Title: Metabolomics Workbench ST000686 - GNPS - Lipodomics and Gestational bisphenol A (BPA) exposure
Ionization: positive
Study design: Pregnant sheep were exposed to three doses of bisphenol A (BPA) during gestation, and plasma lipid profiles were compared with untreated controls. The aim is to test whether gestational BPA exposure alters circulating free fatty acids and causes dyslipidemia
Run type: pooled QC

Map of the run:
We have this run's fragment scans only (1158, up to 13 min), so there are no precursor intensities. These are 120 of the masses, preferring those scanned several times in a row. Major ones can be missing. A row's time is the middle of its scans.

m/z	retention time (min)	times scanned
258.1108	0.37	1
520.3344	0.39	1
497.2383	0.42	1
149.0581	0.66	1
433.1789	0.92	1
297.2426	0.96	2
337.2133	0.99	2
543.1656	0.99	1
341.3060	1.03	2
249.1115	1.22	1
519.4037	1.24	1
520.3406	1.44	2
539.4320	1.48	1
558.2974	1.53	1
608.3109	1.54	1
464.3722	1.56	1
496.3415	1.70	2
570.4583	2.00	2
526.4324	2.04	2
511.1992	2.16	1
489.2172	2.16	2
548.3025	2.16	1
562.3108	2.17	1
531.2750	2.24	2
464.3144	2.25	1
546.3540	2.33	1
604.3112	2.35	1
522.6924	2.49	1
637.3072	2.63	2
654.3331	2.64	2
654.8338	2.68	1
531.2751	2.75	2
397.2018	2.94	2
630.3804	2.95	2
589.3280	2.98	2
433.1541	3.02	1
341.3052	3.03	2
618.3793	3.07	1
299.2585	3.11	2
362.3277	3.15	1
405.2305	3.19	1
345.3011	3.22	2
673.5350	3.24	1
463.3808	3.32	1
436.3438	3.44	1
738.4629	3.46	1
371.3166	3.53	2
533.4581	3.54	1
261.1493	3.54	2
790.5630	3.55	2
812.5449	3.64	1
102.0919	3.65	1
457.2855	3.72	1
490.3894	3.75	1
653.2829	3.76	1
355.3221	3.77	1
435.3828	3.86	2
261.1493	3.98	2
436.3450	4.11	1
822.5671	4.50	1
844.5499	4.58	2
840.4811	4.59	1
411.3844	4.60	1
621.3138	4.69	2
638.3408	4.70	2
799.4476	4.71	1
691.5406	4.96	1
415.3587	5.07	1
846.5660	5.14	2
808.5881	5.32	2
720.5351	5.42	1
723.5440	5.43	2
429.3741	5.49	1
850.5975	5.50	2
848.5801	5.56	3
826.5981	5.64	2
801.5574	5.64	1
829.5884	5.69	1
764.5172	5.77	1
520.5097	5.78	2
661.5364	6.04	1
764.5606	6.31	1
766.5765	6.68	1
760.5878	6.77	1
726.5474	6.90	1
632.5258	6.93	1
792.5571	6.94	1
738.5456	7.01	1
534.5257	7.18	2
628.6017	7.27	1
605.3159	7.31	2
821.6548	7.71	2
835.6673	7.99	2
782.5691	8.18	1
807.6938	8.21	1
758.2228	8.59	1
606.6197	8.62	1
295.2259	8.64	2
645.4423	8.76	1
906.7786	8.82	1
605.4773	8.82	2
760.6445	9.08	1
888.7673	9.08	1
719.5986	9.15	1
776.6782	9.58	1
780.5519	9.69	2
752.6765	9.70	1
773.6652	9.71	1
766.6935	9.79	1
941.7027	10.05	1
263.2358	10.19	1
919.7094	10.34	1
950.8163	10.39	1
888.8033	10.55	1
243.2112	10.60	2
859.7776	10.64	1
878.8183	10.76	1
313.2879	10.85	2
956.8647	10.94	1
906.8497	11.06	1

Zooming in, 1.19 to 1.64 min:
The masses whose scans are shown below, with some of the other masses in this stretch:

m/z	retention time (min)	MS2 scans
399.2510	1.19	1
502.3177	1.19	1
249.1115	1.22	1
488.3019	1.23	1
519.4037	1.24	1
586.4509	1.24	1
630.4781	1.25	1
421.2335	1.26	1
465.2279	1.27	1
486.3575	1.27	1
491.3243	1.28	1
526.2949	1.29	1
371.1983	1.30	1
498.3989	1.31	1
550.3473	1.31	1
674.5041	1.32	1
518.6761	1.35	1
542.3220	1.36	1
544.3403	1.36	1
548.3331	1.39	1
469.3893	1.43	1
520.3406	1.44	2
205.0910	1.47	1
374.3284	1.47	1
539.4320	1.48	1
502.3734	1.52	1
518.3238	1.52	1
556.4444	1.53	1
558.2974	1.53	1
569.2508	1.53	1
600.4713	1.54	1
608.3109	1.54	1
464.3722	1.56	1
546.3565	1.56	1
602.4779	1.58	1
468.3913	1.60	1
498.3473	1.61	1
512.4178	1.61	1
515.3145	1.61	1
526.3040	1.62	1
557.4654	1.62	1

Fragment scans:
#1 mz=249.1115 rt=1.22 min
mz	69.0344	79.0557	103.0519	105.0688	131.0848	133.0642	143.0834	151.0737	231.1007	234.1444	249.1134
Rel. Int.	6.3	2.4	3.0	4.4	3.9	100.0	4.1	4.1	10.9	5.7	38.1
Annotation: The ion is C14H17O4+. Confidence 1.00.
Peaks: 69.0344 C4H5O+; 105.0688 C8H9+; 133.0642 C9H9O+; 231.1007 C14H15O3+ loss of H2O; 249.1134 precursor

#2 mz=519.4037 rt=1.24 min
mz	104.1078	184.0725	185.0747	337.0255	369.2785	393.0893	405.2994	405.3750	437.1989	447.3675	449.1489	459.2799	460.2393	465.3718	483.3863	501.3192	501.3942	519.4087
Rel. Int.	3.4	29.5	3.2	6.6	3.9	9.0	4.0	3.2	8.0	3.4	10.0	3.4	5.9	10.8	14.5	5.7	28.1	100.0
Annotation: Neutral losses: H2O to 501.3942, 3 H2O to 465.3718. Low-mass fragments fit 104.1078 C5H14NO+. Formula: undetermined. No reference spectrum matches.

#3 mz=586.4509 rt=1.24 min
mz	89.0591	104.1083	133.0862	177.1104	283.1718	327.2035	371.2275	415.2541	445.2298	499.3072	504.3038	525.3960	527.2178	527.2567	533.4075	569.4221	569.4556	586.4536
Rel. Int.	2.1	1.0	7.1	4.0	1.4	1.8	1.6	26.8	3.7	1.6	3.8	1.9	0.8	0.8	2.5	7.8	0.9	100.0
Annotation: Ion formula probably C29H64NO10+. This scan alone may not settle the call. Confidence 0.52.
Peaks: 89.0591 C4H9O2+; 133.0862 C6H13O3+; 327.2035 C14H31O8+; 371.2275 C16H35O9+; 415.2541 C18H39O10+; 533.4075 C29H57O8+ loss of 2 H2O + NH3; 586.4536 precursor
Ranked candidates for C29H60O10 [M+NH4]+: CCCCCCCCCCCOCCOCCOCCOCCOCCOCCOCCOCCOCCO 0.09; CCCCCCCCCC(C)OCCOCCOCCOCCOCCOCCOCCOCCOCCO (in silico) 0.04; not listed 0.87

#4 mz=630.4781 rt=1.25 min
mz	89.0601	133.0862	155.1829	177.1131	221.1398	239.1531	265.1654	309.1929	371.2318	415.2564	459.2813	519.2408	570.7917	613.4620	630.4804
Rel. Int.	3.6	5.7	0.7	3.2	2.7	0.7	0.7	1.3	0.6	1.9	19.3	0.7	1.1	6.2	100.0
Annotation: Ion C31H68NO11+, likely [M+NH4]+ of C31H64O11; structure open. Confidence 0.91. Likely class: Organooxygen compounds.
Peaks: 89.0601 C4H9O2+; 133.0862 C6H13O3+; 177.1131 C8H17O4+; 221.1398 C10H21O5+; 309.1929 C14H29O7+; 415.2564 C18H39O10+; 459.2813 C20H43O11+; 630.4804 precursor
Ranked candidates for C31H64O11 [M+NH4]+: CCCCCCCCCCCOCCOCCOCCOCCOCCOCCOCCOCCOCCOCCO 0.22; CCCCCC(CCCCC)OCCOCCOCCOCCOCCOCCOCCOCCOCCOCCO 0.10; CCCCCCCCCC(C)OCCOCCOCCOCCOCCOCCOCCOCCOCCOCCO (in silico) 0.06; not listed 0.62

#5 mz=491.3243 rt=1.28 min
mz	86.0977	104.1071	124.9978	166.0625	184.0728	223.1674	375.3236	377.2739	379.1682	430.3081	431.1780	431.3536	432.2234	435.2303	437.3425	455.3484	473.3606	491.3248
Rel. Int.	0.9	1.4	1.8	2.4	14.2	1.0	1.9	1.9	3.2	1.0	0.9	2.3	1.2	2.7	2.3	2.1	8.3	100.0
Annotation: A weak lead: SM 19:2;O2, C24H47N2O6P, [M+H]+.

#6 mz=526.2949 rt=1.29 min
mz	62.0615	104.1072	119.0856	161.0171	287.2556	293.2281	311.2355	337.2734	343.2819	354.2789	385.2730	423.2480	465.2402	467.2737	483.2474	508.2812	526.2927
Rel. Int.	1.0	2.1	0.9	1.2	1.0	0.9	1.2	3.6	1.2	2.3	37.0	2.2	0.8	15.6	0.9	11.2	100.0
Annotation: Fragments are those of a lysophosphatidylethanolamine. Mass fits LPE 22:6, C27H44NO7P, as [M+H]+. The chain is known only by its carbons and double bonds.
Peaks: 337.2734 C21H37O3+; 385.2730 C25H37O3+; 423.2480 C20H40O7P+; 508.2812 C27H43NO6P+ loss of H2O; 526.2927 precursor

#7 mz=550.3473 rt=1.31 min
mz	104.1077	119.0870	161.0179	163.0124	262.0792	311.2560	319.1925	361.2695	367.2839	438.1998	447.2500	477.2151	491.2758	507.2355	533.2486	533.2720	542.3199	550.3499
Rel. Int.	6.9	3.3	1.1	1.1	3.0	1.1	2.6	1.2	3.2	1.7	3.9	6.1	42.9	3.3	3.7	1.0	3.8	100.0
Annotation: Neutral losses: C3H9N to 491.2758. Low-mass fragments fit 104.1077 C5H14NO+. Commonly read as 104.1077 (choline), though other structures fit. Formula: undetermined. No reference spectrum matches.

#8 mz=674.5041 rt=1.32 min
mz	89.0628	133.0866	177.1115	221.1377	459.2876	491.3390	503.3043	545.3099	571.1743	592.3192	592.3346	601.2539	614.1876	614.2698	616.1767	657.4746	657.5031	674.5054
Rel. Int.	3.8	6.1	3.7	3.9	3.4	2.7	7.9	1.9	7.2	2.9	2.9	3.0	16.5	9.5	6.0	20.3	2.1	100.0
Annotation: Neutral losses: NH3 to 657.4746. Low-mass fragments fit 133.0866 C6H13O3+. Commonly read as 133.0866 (polyethylene glycol unit), though other structures fit. Formula: undetermined. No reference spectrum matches.

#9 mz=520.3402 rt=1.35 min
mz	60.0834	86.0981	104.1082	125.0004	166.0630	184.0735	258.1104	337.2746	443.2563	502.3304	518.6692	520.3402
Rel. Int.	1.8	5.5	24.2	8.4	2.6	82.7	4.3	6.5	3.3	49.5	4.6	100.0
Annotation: LPC 18:2, C26H50NO7P, [M+H]+; lysophosphatidylcholine by its class-specific fragments. Double-bond position and branching are not determined.
Peaks: 104.1082 C5H14NO+; 125.0004 C2H6O4P+; 184.0735 C5H15NO4P+; 258.1104 C8H21NO6P+; 337.2746 C21H37O3+; 443.2563 C23H40O6P+; 502.3304 C26H49NO6P+ loss of H2O; 520.3402 precursor

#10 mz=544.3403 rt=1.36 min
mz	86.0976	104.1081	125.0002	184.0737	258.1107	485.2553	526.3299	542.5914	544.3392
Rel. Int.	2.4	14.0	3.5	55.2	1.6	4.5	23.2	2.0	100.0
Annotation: [M+H]+ of LPC 20:4, C28H50NO7P (rule-based lipid annotation). Double-bond position and branching are not determined.
Peaks: 86.0976 C5H12N+; 104.1081 C5H14NO+; 125.0002 C2H6O4P+; 184.0737 C5H15NO4P+; 526.3299 C28H49NO6P+ loss of H2O; 544.3392 precursor

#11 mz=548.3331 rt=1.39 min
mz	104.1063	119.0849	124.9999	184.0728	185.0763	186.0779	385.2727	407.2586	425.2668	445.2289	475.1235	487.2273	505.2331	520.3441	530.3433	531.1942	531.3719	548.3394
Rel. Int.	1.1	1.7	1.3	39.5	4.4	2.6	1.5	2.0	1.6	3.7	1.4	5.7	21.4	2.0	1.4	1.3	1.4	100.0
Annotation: Ion formula probably C27H51NO8P+. Confidence 0.82.
Peaks: 119.0849 C9H11+; 184.0728 C5H15NO4P+; 407.2586 C20H40O6P+; 425.2668 C20H42O7P+; 548.3394 precursor

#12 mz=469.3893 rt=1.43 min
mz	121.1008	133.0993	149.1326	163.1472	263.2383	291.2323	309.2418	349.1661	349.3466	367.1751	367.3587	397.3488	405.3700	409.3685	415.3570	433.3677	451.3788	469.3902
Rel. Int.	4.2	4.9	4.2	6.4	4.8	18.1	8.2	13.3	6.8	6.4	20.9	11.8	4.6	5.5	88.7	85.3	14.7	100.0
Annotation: Ion C28H53O5+, likely [M+H]+ of C28H52O5; structure open. Confidence 0.86.
Peaks: 121.1008 C9H13+; 149.1326 C11H17+; 163.1472 C12H19+; 263.2383 C18H31O+; 309.2418 C19H33O3+; 349.3466 C24H45O+; 367.3587 C24H47O2+; 397.3488 C28H45O+; 409.3685 C26H49O3+ loss of C2H4O2; 415.3570 C28H47O2+ loss of 3 H2O; 433.3677 C28H49O3+ loss of 2 H2O; 451.3788 C28H51O4+ loss of H2O; 469.3902 precursor

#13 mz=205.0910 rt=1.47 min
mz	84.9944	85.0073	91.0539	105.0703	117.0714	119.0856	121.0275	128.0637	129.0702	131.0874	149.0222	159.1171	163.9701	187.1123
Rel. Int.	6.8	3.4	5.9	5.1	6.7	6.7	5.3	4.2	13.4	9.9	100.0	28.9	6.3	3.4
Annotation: Low-mass fragments fit 159.1171 C12H15+, 129.0702 C10H9+. Formula: undetermined. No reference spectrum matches.

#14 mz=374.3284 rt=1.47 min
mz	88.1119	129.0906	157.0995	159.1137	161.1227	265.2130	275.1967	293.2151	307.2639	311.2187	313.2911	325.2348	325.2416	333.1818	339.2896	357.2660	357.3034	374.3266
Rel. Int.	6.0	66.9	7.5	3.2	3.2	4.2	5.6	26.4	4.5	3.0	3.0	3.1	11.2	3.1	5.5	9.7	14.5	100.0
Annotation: Neutral losses: NH3 to 357.3034. Low-mass fragments fit 88.1119 C5H14N+. Formula: undetermined. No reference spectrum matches.

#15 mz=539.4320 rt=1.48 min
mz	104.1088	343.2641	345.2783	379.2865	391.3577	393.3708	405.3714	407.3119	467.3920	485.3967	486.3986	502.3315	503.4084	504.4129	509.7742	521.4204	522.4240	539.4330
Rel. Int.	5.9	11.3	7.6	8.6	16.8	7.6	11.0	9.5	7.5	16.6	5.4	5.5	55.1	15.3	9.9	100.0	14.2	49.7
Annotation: Ion formula probably C32H59O6+. Confidence 0.77.
Peaks: 379.2865 C23H39O4+; 391.3577 C26H47O2+; 393.3708 C26H49O2+; 405.3714 C27H49O2+; 467.3920 C32H51O2+; 485.3967 C32H53O3+ loss of 3 H2O; 503.4084 C32H55O4+ loss of 2 H2O; 521.4204 C32H57O5+ loss of H2O; 539.4330 precursor
Ranked candidates for C32H58O6 [M+H]+: 13,20-dioxodotriacontanedioic acid, O=C(O)CCCCCCCCCCCC(=O)CCCCCCC(=O)CCCCCCCCCCCC(=O)O 0.10; not listed 0.90

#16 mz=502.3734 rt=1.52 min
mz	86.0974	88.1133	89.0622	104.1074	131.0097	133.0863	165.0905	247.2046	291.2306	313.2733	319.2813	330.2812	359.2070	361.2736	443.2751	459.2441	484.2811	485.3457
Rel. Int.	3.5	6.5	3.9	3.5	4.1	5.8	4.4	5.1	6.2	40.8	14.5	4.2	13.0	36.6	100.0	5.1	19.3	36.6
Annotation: Ion formula probably C27H52NO7+.

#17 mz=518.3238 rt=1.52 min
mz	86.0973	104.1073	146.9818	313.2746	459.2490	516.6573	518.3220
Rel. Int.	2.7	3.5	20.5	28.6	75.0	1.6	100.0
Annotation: The ion is C24H50NNaO7P+. Confidence 1.00. Likely class: Glycerophospholipids.
Peaks: 104.1073 C5H14NO+; 146.9818 C2H5NaO4P+; 313.2746 C19H37O3+; 459.2490 C21H41NaO7P+ loss of C3H9N; 518.3220 precursor

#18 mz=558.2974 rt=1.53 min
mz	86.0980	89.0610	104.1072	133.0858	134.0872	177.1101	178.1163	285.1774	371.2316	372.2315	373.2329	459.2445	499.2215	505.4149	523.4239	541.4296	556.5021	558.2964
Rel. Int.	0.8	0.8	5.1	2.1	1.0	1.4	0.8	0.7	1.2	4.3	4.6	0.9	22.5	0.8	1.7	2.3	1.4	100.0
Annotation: A weak lead: LPC 18:2, C26H50NO7P, [M+K]+. This ion alone may not settle the call. Confidence 0.52.
Peaks: 104.1072 C5H14NO+; 459.2445 C25H41KO3P+; 499.2215 C23H41KO7P+ loss of C3H9N; 558.2964 precursor

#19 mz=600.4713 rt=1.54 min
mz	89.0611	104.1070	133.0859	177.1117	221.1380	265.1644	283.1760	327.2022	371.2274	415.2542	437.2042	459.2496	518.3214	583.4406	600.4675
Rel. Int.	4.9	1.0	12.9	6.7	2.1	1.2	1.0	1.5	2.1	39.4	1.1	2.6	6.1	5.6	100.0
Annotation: [M+NH4]+ of C30H62O10; a weak lead is Polidocanol, CCCCCCCCCCCCOCCOCCOCCOCCOCCOCCOCCOCCOCCO or something close to it. Confidence 0.66. Likely class: Organooxygen compounds.
Peaks: 133.0859 C6H13O3+; 177.1117 C8H17O4+; 221.1380 C10H21O5+; 371.2274 C16H35O9+; 415.2542 C18H39O10+; 583.4406 C30H63O10+ loss of NH3; 600.4675 precursor

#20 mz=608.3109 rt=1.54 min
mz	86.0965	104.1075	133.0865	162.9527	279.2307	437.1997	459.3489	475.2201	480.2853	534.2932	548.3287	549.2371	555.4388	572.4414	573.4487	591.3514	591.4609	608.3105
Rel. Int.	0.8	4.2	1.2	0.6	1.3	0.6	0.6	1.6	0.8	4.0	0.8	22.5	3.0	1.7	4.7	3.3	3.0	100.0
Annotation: Neutral losses: C3H9N to 549.2371. Low-mass fragments fit 104.1075 C5H14NO+. Commonly read as 104.1075 (choline), though other structures fit. Formula: undetermined. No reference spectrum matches.

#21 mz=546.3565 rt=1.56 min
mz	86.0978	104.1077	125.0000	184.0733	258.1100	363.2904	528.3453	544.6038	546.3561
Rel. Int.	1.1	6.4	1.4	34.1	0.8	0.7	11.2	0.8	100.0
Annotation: [M+H]+ of LPC 20:3, C28H52NO7P (rule-based lipid annotation). The chain is known only by its carbons and double bonds.
Peaks: 104.1077 C5H14NO+; 125.0000 C2H6O4P+; 184.0733 C5H15NO4P+; 528.3453 C28H51NO6P+ loss of H2O; 546.3561 precursor

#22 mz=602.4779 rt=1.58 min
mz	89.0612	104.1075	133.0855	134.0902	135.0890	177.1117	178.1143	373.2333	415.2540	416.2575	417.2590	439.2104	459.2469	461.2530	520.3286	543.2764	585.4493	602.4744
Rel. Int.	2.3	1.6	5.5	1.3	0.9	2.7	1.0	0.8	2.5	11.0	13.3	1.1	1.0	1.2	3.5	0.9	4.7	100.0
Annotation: Ion formula probably C30H66NO10+. The selected precursor is its M+2 isotope peak.

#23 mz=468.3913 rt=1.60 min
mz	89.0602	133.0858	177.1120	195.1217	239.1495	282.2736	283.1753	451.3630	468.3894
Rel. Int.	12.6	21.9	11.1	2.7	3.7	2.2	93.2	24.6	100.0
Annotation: Ion C24H54NO7+, likely [M+NH4]+ of C24H50O7; structure open. Confidence 0.98. Likely class: Organooxygen compounds.
Peaks: 239.1495 C10H23O6+; 283.1753 C12H27O7+; 451.3630 C24H51O7+ loss of NH3; 468.3894 precursor
Ranked candidates for C24H50O7 [M+NH4]+: Hexaethylene glycol monododecyl ether, CCCCCCCCCCCCOCCOCCOCCOCCOCCOCCO 0.45; CCCCCCCCCCC(C)OCCOCCOCCOCCOCCOCCO (in silico) 0.04; CCCCCCCC(CCCC)OCCOCCOCCOCCOCCOCCO 0.03; not listed 0.48

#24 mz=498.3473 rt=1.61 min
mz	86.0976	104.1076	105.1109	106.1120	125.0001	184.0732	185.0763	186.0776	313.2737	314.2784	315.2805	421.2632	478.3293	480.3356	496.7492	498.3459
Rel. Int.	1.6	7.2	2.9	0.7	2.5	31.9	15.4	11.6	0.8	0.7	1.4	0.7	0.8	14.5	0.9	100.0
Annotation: The ion is C24H51NO7P+. The selected precursor is its M+2 isotope peak.

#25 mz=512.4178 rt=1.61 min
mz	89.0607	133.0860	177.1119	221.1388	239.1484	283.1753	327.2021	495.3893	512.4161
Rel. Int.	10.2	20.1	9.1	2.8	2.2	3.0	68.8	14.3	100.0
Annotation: Ion C26H58NO8+, likely [M+NH4]+ of C26H54O8; structure open. Confidence 0.97.
Peaks: 89.0607 C4H9O2+; 133.0860 C6H13O3+; 177.1119 C8H17O4+; 221.1388 C10H21O5+; 283.1753 C12H27O7+; 327.2021 C14H31O8+; 495.3893 C26H55O8+ loss of NH3; 512.4161 precursor
Ranked candidates for C26H54O8 [M+NH4]+: Dodecylheptaglycol, CCCCCCCCCCCCOCCOCCOCCOCCOCCOCCOCCO 0.18; CCCCCCCCCCC(C)OCCOCCOCCOCCOCCOCCOCCO (in silico) 0.07; CCCCCCCC(CCCC)OCCOCCOCCOCCOCCOCCOCCO 0.06; not listed 0.69

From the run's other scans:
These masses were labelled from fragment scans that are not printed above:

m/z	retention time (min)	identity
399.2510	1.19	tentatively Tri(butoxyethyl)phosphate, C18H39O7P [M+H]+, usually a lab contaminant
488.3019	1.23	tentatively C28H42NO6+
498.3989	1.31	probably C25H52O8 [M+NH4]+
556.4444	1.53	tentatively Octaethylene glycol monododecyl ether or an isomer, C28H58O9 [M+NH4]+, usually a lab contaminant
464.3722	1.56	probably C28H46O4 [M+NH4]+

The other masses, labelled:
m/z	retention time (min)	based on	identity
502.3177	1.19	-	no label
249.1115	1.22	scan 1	C14H17O4+
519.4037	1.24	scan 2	no label
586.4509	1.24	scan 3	tentatively C29H64NO10+
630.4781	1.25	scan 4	probably C31H64O11 [M+NH4]+
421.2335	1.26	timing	probably [M+Na]+ of the molecule that gives 399.2510 (tentatively Tri(butoxyethyl)phosphate), usually a lab contaminant
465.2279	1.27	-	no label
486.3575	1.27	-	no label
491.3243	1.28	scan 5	tentatively SM 19:2;O2, C24H47N2O6P [M+H]+
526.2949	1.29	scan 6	LPE 22:6, C27H44NO7P [M+H]+
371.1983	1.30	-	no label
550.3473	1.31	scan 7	no label
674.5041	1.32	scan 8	no label
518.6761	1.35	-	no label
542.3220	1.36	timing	probably [M+Na]+ of the molecule that gives 520.3406 (LPC 18:2)
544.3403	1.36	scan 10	LPC 20:4, C28H50NO7P [M+H]+
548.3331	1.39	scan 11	tentatively C27H51NO8P+
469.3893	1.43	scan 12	probably C28H52O5 [M+H]+
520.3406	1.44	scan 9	LPC 18:2, C26H50NO7P [M+H]+
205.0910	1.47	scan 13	no label
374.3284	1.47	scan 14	no label
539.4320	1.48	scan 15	tentatively C32H59O6+
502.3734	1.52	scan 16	tentatively C27H52NO7+
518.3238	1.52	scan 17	C24H50NNaO7P+
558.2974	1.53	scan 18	tentatively LPC 18:2, C26H50NO7P [M+K]+
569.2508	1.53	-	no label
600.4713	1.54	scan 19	tentatively Polidocanol or an isomer, C30H62O10 [M+NH4]+, usually a lab contaminant
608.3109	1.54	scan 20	no label
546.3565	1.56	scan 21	LPC 20:3, C28H52NO7P [M+H]+
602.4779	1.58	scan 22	perhaps an isotope peak of C30H66NO10+
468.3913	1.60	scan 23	probably C24H50O7 [M+NH4]+, in a PEG-type series, so probably a contaminant
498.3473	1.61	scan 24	perhaps an isotope peak of C24H51NO7P+
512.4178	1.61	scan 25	probably C26H54O8 [M+NH4]+, in a PEG-type series, so probably a contaminant
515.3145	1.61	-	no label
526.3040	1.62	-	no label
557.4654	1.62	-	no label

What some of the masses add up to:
- At 1.19 min, 2 masses probably come from one molecule, tentatively Tri(butoxyethyl)phosphate (C18H39O7P), usually a lab contaminant: 399.2510 [M+H]+ and 421.2335 [M+Na]+.
- At 1.44 min, 2 masses probably come from one molecule, LPC 18:2 (C26H50NO7P): 520.3406 [M+H]+ and 542.3220 [M+Na]+.